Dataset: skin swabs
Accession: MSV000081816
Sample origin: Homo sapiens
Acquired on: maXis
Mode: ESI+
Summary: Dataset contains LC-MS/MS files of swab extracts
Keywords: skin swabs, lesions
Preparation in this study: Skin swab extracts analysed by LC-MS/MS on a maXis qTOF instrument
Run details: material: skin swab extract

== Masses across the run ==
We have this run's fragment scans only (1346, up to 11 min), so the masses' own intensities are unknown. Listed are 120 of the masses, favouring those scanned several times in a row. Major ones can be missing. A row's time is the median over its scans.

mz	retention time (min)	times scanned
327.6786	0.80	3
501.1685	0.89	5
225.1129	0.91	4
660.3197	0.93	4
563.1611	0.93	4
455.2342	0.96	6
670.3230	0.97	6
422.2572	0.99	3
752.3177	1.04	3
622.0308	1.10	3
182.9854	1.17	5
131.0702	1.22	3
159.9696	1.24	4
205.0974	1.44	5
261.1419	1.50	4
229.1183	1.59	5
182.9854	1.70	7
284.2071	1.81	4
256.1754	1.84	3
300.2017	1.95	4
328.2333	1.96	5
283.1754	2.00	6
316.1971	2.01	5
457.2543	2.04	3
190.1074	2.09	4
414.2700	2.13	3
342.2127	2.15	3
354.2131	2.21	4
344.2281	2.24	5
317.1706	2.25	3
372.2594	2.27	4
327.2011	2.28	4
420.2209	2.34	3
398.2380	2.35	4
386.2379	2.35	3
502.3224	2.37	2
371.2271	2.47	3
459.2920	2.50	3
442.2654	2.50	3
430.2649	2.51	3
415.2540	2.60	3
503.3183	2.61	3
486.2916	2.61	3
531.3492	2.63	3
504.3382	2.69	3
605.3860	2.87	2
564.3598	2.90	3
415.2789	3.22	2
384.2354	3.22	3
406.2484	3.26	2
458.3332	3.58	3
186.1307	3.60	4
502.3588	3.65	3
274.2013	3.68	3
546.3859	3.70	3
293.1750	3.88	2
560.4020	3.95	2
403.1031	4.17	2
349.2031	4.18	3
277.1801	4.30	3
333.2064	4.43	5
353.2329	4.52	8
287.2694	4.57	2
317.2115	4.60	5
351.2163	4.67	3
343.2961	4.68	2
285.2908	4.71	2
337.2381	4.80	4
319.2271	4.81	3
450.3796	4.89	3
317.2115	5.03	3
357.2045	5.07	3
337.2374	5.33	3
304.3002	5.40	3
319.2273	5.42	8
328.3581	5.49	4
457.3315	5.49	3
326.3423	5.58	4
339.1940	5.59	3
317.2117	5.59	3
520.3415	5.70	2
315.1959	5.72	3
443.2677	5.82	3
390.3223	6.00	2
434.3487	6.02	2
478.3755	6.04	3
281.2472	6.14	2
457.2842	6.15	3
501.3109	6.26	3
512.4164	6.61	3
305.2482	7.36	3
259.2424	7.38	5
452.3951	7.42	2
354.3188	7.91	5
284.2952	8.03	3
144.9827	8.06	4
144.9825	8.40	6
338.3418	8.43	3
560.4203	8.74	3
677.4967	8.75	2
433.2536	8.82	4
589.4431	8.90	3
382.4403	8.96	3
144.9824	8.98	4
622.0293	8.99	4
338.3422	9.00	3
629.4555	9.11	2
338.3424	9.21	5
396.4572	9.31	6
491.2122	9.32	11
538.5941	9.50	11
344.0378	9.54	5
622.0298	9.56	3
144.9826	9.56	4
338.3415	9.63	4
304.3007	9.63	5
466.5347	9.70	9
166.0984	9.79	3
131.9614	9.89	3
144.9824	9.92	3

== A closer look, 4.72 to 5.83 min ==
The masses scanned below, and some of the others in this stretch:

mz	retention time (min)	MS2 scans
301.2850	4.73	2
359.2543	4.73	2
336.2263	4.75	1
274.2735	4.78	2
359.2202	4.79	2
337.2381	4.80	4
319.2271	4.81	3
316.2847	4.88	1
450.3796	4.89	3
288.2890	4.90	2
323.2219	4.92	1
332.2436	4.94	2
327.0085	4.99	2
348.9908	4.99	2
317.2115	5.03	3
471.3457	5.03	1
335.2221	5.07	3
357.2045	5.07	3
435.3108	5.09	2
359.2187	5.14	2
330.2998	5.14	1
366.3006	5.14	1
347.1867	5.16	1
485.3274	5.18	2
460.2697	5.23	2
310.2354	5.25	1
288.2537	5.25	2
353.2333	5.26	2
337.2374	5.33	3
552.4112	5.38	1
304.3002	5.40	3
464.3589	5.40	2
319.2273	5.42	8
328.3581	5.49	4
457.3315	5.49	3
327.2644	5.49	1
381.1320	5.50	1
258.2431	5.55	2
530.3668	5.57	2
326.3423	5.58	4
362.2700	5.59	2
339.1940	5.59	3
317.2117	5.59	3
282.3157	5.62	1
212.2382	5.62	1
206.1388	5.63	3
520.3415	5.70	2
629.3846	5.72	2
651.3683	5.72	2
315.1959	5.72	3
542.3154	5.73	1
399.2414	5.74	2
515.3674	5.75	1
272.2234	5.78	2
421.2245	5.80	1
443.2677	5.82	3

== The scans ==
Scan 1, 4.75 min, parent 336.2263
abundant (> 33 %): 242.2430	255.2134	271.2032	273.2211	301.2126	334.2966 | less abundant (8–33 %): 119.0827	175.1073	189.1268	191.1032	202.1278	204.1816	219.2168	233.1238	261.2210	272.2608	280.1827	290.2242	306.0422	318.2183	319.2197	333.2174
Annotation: Losses from the precursor: H2O to 318.2183, C5H8O4 to 204.1816.

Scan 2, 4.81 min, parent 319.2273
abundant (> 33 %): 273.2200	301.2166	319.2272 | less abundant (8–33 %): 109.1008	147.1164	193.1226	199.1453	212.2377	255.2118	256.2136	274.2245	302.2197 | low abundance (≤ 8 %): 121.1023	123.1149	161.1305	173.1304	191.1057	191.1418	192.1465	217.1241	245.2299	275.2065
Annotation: Ion formula probably C20H31O3+.
Peak formulas, by exact mass: m/z 319.2272 precursor; m/z 301.2166 C20H29O2+ (loss of H2O); m/z 273.2200 C19H29O+ (loss of CH2O2); m/z 255.2118 C19H27+ (loss of CH2O2 + H2O); m/z 217.1241 C14H17O2+; m/z 193.1226 C12H17O2+; m/z 191.1418 C13H19O+; m/z 191.1057 C12H15O2+; m/z 173.1304 C13H17+; m/z 161.1305 C12H17+; m/z 147.1164 C11H15+; m/z 123.1149 C9H15+; m/z 121.1023 C9H13+; m/z 109.1008 C8H13+

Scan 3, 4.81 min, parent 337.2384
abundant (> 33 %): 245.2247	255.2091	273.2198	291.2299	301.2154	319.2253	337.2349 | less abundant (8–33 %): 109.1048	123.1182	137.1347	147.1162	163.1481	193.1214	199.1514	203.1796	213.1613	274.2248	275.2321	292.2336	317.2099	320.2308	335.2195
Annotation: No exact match. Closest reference: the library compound, C=CC1(C)CC(O)C2(CCC3C(C)(C(=O)O)CCCC3(C)C2=O)C1 ([M+H]+ 335.2217), shifted by +2.0157 (+H2). So [M+H]+ of C20H32O4. The link is tentative.
Peak formulas, by exact mass: m/z 337.2349 precursor; m/z 319.2253 C20H31O3+ (loss of H2O); m/z 301.2154 C20H29O2+ (loss of 2 H2O); m/z 291.2299 C19H31O2+ (loss of CH2O2); m/z 273.2198 C19H29O+ (loss of CH2O2 + H2O); m/z 255.2091 C19H27+; m/z 245.2247 C18H29+ (loss of C2H4O4); m/z 193.1214 C12H17O2+; m/z 163.1481 C12H19+; m/z 147.1162 C11H15+; m/z 123.1182 C9H15+

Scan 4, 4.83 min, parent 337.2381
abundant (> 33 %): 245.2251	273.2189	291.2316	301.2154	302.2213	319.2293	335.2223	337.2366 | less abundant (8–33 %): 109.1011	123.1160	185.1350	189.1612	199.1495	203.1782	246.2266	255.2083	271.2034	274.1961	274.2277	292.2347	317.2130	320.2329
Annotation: The ion is C20H33O4+.
Peak formulas, by exact mass: m/z 337.2366 precursor; m/z 319.2293 C20H31O3+ (loss of H2O); m/z 301.2154 C20H29O2+ (loss of 2 H2O); m/z 291.2316 C19H31O2+ (loss of CH2O2); m/z 273.2189 C19H29O+ (loss of CH2O2 + H2O); m/z 271.2034 C19H27O+; m/z 255.2083 C19H27+; m/z 245.2251 C18H29+ (loss of C2H4O4); m/z 203.1782 C15H23+; m/z 123.1160 C9H15+; m/z 109.1011 C8H13+

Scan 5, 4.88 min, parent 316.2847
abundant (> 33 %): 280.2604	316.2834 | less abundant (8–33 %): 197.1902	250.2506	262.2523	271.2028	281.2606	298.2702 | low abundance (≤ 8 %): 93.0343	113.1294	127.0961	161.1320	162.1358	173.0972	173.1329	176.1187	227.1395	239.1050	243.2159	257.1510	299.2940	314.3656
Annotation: The ion is C18H38NO3+.
Candidates, with the chance of each: 0.21 FA 18:1+1O, CCCCCCCCC1OC1CCCCCCCC(=O)O as [M+NH4]+; 0.03 Prosopine, CC(O)CCCCCCCCCCC1CCC(O)C(CO)N1 as [M+H]+; 0.76 none of these
Peak formulas, by exact mass: m/z 316.2834 precursor; m/z 298.2702 C18H36NO2+ (loss of H2O); m/z 280.2604 C18H34NO+ (loss of 2 H2O); m/z 262.2523 C18H32N+ (loss of 3 H2O); m/z 250.2506 C17H32N+; m/z 197.1902 C13H25O+; m/z 173.1329 C13H17+; m/z 161.1320 C12H17+; m/z 93.0343 C6H5O+

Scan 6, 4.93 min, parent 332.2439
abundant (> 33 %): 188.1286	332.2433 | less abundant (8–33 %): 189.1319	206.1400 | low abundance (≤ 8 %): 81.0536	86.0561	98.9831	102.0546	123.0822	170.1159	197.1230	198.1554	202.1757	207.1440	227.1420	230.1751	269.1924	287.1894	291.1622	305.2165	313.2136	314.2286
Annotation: Ion C17H34NO5+, likely [M+H]+ of C17H33NO5; structure open. Likely class: Fatty Acyls.
Candidates for C17H33NO5 [M+H]+, with the chance of each: 0.18 CCCCCCCC(=O)OCCCNC(=O)C(O)C(C)(C)CO (in silico); 0.82 none of these
Peak formulas, by exact mass: m/z 332.2433 precursor; m/z 206.1400 C9H20NO4+; m/z 188.1286 C9H18NO3+

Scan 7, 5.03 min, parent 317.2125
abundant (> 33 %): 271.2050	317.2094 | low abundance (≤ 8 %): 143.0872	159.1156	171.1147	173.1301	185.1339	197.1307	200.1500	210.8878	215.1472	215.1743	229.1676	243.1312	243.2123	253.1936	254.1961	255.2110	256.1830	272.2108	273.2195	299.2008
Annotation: The ion is C20H29O3+.
Peak formulas, by exact mass: m/z 317.2094 precursor; m/z 299.2008 C20H27O2+ (loss of H2O); m/z 273.2195 C19H29O+ (loss of CO2); m/z 271.2050 C19H27O+ (loss of CH2O2); m/z 255.2110 C19H27+ (loss of CH2O3); m/z 253.1936 C19H25+ (loss of CH2O2 + H2O); m/z 243.2123 C18H27+ (loss of C2H2O3); m/z 197.1307 C15H17+; m/z 185.1339 C14H17+; m/z 171.1147 C13H15+; m/z 159.1156 C12H15+; m/z 143.0872 C11H11+

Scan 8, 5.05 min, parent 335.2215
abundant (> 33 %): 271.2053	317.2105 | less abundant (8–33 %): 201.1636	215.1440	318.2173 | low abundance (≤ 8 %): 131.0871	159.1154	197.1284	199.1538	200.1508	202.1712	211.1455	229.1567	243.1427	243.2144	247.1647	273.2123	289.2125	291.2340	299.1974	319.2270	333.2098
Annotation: Ion C20H31O4+, likely [M+H]+ of C20H30O4; structure open.
Peak formulas, by exact mass: m/z 317.2105 C20H29O3+ (loss of H2O); m/z 299.1974 C20H27O2+ (loss of 2 H2O); m/z 291.2340 C19H31O2+ (loss of CO2); m/z 289.2125 C19H29O2+ (loss of CH2O2); m/z 271.2053 C19H27O+ (loss of CH2O2 + H2O); m/z 229.1567 C16H21O+; m/z 215.1440 C15H19O+; m/z 201.1636 C15H21+; m/z 159.1154 C12H15+; m/z 131.0871 C10H11+

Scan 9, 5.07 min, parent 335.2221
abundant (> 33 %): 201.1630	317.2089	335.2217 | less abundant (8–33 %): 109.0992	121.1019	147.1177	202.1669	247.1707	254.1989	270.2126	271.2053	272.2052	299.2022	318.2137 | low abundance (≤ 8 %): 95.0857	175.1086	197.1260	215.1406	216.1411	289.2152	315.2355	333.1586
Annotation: The ion is C20H31O4+.
Peak formulas, by exact mass: m/z 335.2217 precursor; m/z 317.2089 C20H29O3+ (loss of H2O); m/z 299.2022 C20H27O2+ (loss of 2 H2O); m/z 289.2152 C19H29O2+ (loss of CH2O2); m/z 271.2053 C19H27O+ (loss of CH2O2 + H2O); m/z 247.1707 C16H23O2+ (loss of C4H8O2); m/z 215.1406 C15H19O+; m/z 201.1630 C15H21+; m/z 147.1177 C11H15+; m/z 121.1019 C9H13+; m/z 109.0992 C8H13+; m/z 95.0857 C7H11+

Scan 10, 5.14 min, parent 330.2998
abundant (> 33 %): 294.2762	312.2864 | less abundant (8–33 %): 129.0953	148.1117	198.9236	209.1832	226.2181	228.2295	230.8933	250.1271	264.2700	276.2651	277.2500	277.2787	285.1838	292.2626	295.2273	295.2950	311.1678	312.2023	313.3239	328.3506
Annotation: The ion is C19H40NO3+.
Candidates for C19H39NO3 [M+H]+, with the chance of each: 0.06 Penaresidin B, CC(C)CC(O)CCCCCCCCCCC1NC(CO)C1O; 0.06 Penaresidin A, CCC(C)C(O)CCCCCCCCCCC1NC(CO)C1O; 0.03 CCC(C)CC(O)CCCCCCCCCC1NC(CO)C1O; 0.85 none of these
Peak formulas, by exact mass: m/z 312.2864 C19H38NO2+ (loss of H2O); m/z 294.2762 C19H36NO+ (loss of 2 H2O); m/z 277.2500 C19H33O+ (loss of 2 H2O + NH3); m/z 276.2651 C19H34N+ (loss of 3 H2O); m/z 264.2700 C18H34N+; m/z 228.2295 C14H30NO+; m/z 226.2181 C14H28NO+; m/z 148.1117 C10H14N+

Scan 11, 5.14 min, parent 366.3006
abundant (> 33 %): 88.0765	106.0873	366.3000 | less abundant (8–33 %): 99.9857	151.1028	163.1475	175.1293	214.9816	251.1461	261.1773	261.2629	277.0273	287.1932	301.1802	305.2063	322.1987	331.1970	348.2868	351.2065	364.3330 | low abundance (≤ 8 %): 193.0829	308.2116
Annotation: A weak lead: FA 18:3 amide of diethanolamine, C22H39NO3, [M+H]+.

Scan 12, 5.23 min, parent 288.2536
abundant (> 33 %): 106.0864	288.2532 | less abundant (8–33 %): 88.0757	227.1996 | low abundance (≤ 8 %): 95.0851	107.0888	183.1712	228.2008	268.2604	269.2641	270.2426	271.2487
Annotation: [M+H]+ of C16H33NO3: Lauryl diethanolamide, CCCCCCCCCCCC(=O)N(CCO)CCO, or an isomer much like it. Likely class: Fatty Acyls.
Candidates for C16H33NO3 [M+H]+, with the chance of each: 0.16 Lauryl diethanolamide, CCCCCCCCCCCC(=O)N(CCO)CCO; 0.84 none of these
Peak formulas, by exact mass: m/z 288.2532 precursor; m/z 270.2426 C16H32NO2+ (loss of H2O); m/z 227.1996 C14H27O2+ (loss of C2H7NO); m/z 106.0864 C4H12NO2+; m/z 88.0757 C4H10NO+

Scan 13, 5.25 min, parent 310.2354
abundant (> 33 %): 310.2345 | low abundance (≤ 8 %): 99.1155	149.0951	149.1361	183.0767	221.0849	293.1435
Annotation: Elutes with scan 12, and together they fit one molecule, C16H33NO3, as [M+H]+ there and [M+Na]+ here. So this ion is probably C16H33NNaO3+.

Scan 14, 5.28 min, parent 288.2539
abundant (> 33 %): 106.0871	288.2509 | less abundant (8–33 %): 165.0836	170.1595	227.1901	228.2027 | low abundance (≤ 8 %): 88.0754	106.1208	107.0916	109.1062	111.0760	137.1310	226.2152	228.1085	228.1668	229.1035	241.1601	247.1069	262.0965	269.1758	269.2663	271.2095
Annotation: Ion C16H34NO3+, likely [M+H]+ of C16H33NO3; structure open.
Candidates for C16H33NO3 [M+H]+, with the chance of each: 0.43 Lauryl diethanolamide, CCCCCCCCCCCC(=O)N(CCO)CCO; 0.10 N-[2-(2-hydroxyethoxy)ethyl]dodecanamide, CCCCCCCCCCCC(=O)NCCOCCO; 0.47 none of these
Peak formulas, by exact mass: m/z 288.2509 precursor; m/z 226.2152 C14H28NO+ (loss of C2H6O2); m/z 137.1310 C10H17+; m/z 106.0871 C4H12NO2+; m/z 88.0754 C4H10NO+

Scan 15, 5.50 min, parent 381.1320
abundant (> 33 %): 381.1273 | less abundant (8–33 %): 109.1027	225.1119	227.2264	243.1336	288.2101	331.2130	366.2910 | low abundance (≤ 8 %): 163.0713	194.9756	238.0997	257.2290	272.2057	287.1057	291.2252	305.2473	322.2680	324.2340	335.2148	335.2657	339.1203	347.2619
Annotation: Losses from the precursor: C2H2O to 339.1203. Fragments with one fitting formula: 109.1027 C8H13+.

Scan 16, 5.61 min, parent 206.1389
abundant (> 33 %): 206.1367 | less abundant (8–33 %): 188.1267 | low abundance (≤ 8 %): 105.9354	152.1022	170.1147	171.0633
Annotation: Ion C9H20NO4+, likely [M+H]+ of C9H19NO4; structure open.
Candidates for C9H19NO4 [M+H]+, with the chance of each: 0.20 6-(2,3-dihydroxypropylamino)hexanoic acid, O=C(O)CCCCCNCC(O)CO; 0.07 CC(NCCCCCC(=O)O)C(O)O; 0.03 Dexpanthenol, CC(C)(CO)C(O)C(=O)NCCCO; 0.70 none of these
Peak formulas, by exact mass: m/z 206.1367 precursor; m/z 188.1267 C9H18NO3+ (loss of H2O)

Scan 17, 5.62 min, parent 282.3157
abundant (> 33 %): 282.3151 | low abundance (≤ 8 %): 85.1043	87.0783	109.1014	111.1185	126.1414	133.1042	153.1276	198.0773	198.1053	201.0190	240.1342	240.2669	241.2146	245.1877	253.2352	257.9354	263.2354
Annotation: Losses from the precursor: C3H6 to 240.2669. Fragments with one fitting formula: 111.1185 C8H15+.

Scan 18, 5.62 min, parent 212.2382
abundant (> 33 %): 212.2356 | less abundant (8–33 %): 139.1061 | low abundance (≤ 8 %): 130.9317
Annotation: Ion formula probably C14H30N+. May be an in-source fragment.

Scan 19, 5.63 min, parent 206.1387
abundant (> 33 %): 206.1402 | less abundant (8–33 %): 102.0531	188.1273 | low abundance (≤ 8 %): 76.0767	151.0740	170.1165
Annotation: [M+H]+ of C9H19NO4; best candidate, uncertain: Dexpanthenol, CC(C)(CO)C(O)C(=O)NCCCO.
Candidates for C9H19NO4 [M+H]+, with the chance of each: 0.53 Dexpanthenol, CC(C)(CO)C(O)C(=O)NCCCO; 0.47 none of these
Peak formulas, by exact mass: m/z 206.1402 precursor; m/z 188.1273 C9H18NO3+ (loss of H2O); m/z 170.1165 C9H16NO2+ (loss of 2 H2O); m/z 102.0531 C4H8NO2+; m/z 76.0767 C3H10NO+

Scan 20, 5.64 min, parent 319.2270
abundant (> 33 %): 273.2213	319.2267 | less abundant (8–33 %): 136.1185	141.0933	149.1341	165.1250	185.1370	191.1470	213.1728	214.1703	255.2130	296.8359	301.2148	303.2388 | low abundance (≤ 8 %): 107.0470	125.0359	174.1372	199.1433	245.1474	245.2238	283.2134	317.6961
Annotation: The ion is C20H31O3+.

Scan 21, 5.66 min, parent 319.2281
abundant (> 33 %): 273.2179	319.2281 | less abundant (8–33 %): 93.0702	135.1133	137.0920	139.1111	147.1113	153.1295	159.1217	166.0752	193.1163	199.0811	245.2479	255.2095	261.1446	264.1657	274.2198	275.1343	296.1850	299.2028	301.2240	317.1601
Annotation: Ion formula probably C20H31O3+. Some main peaks are unassigned, so the spectrum may be mixed.

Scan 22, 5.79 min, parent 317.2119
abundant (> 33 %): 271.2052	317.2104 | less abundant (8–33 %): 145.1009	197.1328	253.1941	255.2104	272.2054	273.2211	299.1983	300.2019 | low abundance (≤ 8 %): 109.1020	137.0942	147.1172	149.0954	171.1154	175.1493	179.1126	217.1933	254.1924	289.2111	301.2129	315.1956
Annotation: The ion is C20H29O3+.
Peak formulas, by exact mass: m/z 317.2104 precursor; m/z 299.1983 C20H27O2+ (loss of H2O); m/z 273.2211 C19H29O+ (loss of CO2); m/z 271.2052 C19H27O+ (loss of CH2O2); m/z 255.2104 C19H27+ (loss of CH2O3); m/z 253.1941 C19H25+ (loss of CH2O2 + H2O); m/z 217.1933 C16H25+; m/z 197.1328 C15H17+; m/z 175.1493 C13H19+; m/z 171.1154 C13H15+; m/z 149.0954 C10H13O+; m/z 147.1172 C11H15+; m/z 145.1009 C11H13+; m/z 137.0942 C9H13O+; m/z 109.1020 C8H13+

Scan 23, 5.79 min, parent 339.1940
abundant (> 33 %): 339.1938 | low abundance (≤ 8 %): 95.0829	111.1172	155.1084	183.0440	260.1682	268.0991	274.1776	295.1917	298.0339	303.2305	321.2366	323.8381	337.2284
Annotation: Ion formula probably C20H28NaO3+. Another ion of the same compound would help confirm this.

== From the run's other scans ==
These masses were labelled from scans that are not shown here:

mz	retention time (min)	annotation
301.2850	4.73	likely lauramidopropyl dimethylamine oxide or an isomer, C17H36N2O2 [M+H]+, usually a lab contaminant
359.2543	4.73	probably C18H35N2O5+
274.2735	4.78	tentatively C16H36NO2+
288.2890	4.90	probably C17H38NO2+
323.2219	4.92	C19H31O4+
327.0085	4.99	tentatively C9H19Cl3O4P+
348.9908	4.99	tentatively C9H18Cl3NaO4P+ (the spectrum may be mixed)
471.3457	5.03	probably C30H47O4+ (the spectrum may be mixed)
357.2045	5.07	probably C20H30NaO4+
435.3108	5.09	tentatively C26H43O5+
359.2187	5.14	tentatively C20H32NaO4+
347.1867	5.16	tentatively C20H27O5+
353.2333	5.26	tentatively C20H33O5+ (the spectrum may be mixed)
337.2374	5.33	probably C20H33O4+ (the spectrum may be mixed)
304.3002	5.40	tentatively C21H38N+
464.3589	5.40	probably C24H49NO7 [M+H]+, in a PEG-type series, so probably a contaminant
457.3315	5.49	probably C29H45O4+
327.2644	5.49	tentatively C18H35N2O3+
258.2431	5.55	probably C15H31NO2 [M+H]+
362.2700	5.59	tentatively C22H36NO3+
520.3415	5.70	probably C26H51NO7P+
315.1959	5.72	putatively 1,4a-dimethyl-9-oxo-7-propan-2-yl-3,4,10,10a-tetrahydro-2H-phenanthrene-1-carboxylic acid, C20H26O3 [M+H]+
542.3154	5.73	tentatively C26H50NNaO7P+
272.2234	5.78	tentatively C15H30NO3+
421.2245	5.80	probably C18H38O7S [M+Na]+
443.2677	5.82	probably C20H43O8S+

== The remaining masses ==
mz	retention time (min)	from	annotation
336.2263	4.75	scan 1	no label
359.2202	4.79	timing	probably [M+Na]+ of the molecule that gives 337.2381 (C20H32O4)
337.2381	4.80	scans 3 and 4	probably C20H32O4 [M+H]+
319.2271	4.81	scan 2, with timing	probably [M+H-H2O]+ of the molecule that gives 337.2381 (C20H32O4)
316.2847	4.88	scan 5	C18H38NO3+
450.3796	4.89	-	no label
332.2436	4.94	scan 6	probably C17H33NO5 [M+H]+
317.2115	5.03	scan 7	C20H29O3+
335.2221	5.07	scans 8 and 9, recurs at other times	probably C20H30O4 [M+H]+ (perhaps background, or a peak's tail)
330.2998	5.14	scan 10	C19H40NO3+
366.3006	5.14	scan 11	tentatively FA 18:3 amide of diethanolamine, C22H39NO3 [M+H]+
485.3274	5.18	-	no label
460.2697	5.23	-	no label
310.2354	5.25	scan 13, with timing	probably [M+Na]+ of the molecule that gives 288.2537 (Lauryl diethanolamide or an isomer), usually a lab contaminant
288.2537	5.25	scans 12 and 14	Lauryl diethanolamide or an isomer, C16H33NO3 [M+H]+, usually a lab contaminant
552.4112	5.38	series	likely a PEG-type polymer or detergent, one of a series with steps of C2H4O
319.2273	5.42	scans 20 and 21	probably C20H31O3+
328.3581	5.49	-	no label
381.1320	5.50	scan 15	no label
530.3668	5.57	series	likely a PEG-type polymer or detergent, one of a series with steps of C2H4O
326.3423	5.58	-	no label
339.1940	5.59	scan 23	tentatively C20H28NaO3+
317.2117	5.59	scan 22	C20H29O3+
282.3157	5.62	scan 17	no label
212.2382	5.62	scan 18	tentatively C14H30N+
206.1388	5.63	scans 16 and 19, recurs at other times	tentatively Dexpanthenol, C9H19NO4 [M+H]+ (perhaps background, or a peak's tail)
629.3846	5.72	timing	probably [2M+H]+ of the molecule that gives 315.1959 (C20H26O3)
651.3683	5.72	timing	probably [2M+Na]+ of the molecule that gives 315.1959 (C20H26O3)
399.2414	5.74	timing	probably [M+H]+ of the molecule that gives 421.2245 (C18H38O7S)
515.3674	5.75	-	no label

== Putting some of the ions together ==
- At 4.80 min, 3 masses probably come from one molecule, C20H32O4: 337.2381 [M+H]+, 359.2202 [M+Na]+ and 319.2271 [M+H-H2O]+.
- At 5.25 min, 2 masses probably come from one molecule, Lauryl diethanolamide or an isomer (C16H33NO3), usually a lab contaminant: 288.2537 [M+H]+ and 310.2354 [M+Na]+.
- At 5.72 min, 3 masses probably come from one molecule, putatively 1,4a-dimethyl-9-oxo-7-propan-2-yl-3,4,10,10a-tetrahydro-2H-phenanthrene-1-carboxylic acid (C20H26O3): 315.1959 [M+H]+, 629.3846 [2M+H]+ and 651.3683 [2M+Na]+.
- At 5.80 min, 2 masses probably come from one molecule, C18H38O7S: 421.2245 [M+Na]+ and 399.2414 [M+H]+.